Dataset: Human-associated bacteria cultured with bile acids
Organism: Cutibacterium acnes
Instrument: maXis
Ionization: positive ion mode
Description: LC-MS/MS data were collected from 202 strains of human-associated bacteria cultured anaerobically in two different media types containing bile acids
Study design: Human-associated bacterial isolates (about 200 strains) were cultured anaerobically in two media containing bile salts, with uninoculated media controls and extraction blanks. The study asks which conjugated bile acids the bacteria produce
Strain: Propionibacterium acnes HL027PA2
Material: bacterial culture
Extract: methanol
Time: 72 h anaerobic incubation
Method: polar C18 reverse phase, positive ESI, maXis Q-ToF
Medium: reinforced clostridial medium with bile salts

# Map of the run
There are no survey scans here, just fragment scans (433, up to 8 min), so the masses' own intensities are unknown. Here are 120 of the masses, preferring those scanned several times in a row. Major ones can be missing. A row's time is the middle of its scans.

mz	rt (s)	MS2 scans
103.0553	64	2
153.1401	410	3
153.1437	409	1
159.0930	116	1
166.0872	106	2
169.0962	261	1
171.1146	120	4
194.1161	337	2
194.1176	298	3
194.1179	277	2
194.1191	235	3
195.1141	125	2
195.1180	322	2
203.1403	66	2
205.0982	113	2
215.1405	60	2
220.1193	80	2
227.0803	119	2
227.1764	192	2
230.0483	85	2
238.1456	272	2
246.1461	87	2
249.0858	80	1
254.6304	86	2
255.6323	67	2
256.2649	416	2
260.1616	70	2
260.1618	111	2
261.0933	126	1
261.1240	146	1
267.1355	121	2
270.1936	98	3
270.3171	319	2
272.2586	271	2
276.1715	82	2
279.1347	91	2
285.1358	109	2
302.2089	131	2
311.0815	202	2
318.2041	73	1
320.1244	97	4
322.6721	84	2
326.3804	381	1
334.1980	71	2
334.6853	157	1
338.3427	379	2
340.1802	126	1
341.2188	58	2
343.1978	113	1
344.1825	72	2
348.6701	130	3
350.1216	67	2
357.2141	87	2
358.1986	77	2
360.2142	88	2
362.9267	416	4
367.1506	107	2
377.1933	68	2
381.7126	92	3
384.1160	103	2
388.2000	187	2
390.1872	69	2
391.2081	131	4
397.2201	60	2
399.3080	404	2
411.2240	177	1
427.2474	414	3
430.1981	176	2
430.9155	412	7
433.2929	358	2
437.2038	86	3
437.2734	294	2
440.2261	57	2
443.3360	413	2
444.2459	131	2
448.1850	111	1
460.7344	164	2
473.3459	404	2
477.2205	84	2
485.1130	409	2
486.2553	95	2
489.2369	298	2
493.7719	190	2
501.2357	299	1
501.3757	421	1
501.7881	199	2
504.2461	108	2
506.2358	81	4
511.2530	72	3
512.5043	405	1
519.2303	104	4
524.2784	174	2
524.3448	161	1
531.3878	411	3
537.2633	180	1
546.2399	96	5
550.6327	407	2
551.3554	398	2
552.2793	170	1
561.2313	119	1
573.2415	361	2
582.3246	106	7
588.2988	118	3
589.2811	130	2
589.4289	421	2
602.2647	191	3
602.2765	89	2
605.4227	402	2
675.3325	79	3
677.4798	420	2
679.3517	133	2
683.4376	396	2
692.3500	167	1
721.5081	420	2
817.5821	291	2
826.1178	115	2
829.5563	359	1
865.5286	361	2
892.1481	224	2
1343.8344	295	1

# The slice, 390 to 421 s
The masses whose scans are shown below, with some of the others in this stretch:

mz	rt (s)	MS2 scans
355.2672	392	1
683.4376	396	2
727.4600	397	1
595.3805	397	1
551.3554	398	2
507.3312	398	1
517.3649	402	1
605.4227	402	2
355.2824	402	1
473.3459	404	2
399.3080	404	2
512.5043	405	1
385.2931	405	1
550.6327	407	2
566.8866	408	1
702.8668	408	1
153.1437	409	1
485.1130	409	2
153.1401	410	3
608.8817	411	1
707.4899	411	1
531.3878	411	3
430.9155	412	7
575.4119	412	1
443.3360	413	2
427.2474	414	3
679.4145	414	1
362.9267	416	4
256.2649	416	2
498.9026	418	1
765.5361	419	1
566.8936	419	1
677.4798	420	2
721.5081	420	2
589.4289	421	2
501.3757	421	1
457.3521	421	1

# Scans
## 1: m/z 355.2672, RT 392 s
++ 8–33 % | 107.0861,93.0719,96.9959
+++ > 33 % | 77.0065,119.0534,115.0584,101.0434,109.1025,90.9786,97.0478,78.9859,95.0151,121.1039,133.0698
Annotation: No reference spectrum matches. Tentative formulas, best first: C21H39O2S+ 0.09. Fragments with one fitting formula: 107.0861 C8H11+.

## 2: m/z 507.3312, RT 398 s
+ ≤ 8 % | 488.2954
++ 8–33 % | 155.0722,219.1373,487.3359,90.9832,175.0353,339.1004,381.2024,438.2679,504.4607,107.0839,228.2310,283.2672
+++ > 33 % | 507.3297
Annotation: Best ion formula, uncertain: C29H47O7+. This scan alone may not settle the call.

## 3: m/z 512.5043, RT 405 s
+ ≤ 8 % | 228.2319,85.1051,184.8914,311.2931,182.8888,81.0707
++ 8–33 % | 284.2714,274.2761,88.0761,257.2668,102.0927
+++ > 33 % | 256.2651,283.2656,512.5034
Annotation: Ion formula C32H66NO3+; adduct and structure open. This scan alone may not settle the call.

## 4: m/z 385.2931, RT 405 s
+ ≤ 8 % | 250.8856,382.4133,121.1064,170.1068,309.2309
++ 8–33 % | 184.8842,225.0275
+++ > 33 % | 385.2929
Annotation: Likely siloxane background ion. This scan alone may not settle the call.

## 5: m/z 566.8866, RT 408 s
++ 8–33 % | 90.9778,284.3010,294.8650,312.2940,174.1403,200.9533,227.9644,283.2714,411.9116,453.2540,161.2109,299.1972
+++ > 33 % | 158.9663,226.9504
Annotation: Likely salt cluster ion. This scan alone may not settle the call.

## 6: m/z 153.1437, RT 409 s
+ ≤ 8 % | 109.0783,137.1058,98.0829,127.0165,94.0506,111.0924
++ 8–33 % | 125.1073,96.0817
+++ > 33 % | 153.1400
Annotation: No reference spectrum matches. No confident formula.

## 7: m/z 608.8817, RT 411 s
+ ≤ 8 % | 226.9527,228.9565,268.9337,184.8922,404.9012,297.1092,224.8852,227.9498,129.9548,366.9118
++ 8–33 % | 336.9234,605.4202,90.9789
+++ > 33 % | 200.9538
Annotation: Likely inorganic or metal-containing ion.

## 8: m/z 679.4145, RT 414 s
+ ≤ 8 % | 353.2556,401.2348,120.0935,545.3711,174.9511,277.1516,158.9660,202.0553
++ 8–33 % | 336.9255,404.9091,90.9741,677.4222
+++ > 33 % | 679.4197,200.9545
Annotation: Best ion formula, uncertain: C39H60NaO8+. This ion alone may not settle the call. Some main peaks are unassigned, so the spectrum may be mixed.

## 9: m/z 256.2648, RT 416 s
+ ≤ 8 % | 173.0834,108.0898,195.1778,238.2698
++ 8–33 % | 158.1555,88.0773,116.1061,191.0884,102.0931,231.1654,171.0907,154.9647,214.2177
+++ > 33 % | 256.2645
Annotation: Ion formula C16H34NO+; adduct and structure open. This scan alone may not settle the call.

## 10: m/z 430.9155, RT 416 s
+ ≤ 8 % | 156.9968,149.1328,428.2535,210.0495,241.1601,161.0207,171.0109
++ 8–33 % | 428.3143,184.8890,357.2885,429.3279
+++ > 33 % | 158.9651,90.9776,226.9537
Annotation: Likely salt cluster ion.

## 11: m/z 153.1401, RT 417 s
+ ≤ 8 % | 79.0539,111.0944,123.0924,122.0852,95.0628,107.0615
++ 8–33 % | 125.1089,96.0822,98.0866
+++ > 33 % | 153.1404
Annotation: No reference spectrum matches. No confident formula. Neutral losses: C2H4 to 125.1089. Fragments with one fitting formula: 123.0924 C7H11N2+, 79.0539 C6H7+.

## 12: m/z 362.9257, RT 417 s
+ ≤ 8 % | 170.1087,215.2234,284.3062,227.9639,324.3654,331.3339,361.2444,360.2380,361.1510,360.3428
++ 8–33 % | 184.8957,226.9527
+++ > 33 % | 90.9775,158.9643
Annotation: Likely salt cluster ion.

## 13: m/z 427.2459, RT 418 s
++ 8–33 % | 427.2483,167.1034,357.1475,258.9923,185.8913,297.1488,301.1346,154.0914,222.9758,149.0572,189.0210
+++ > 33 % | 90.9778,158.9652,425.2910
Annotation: Best ion formula, uncertain: C24H36NaO5+. This scan alone may not settle the call.

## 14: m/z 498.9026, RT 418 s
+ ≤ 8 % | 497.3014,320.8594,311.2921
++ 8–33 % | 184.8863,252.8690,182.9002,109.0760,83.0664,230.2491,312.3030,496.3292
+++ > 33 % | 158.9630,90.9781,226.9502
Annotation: Likely salt cluster ion.

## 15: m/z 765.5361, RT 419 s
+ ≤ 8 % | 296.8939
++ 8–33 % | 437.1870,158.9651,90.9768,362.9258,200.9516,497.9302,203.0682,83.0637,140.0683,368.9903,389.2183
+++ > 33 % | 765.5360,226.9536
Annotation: Best ion formula, uncertain: C39H78N2O10P+. This scan alone may not settle the call. Some main peaks are unassigned, so the spectrum may be mixed.

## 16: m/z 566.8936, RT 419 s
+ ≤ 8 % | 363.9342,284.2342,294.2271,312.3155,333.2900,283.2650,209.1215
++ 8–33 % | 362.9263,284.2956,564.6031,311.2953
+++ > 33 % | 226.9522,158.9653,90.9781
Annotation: Likely inorganic or metal-containing ion.

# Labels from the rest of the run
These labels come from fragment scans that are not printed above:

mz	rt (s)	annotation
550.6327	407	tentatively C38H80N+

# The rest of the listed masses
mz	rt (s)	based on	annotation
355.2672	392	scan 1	unknown
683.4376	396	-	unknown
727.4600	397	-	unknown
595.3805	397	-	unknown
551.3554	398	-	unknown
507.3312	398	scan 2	tentatively C29H47O7+
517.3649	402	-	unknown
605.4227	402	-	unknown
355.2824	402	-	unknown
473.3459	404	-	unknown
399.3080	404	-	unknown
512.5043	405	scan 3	probably C32H66NO3+
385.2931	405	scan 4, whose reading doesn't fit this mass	unknown
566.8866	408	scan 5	probably a salt cluster ion
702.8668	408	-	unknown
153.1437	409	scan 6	unknown
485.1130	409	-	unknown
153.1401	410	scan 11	unknown
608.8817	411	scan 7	probably an inorganic or metal-containing ion
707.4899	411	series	probably an ethoxylated polymer, one of a series 44.026 Da apart in neutral mass
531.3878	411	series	probably an ethoxylated polymer, one of a series 44.026 Da apart in neutral mass
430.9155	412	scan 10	probably a salt cluster ion
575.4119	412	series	probably an ethoxylated polymer, one of a series 44.026 Da apart in neutral mass
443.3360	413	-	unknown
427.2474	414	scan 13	tentatively C24H36NaO5+
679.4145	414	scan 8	tentatively C39H60NaO8+ (the spectrum may be mixed)
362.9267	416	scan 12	probably a salt cluster ion
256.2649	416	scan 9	probably C16H34NO+
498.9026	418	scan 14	probably a salt cluster ion
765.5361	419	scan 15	tentatively C39H78N2O10P+ (the spectrum may be mixed)
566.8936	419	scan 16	probably an inorganic or metal-containing ion
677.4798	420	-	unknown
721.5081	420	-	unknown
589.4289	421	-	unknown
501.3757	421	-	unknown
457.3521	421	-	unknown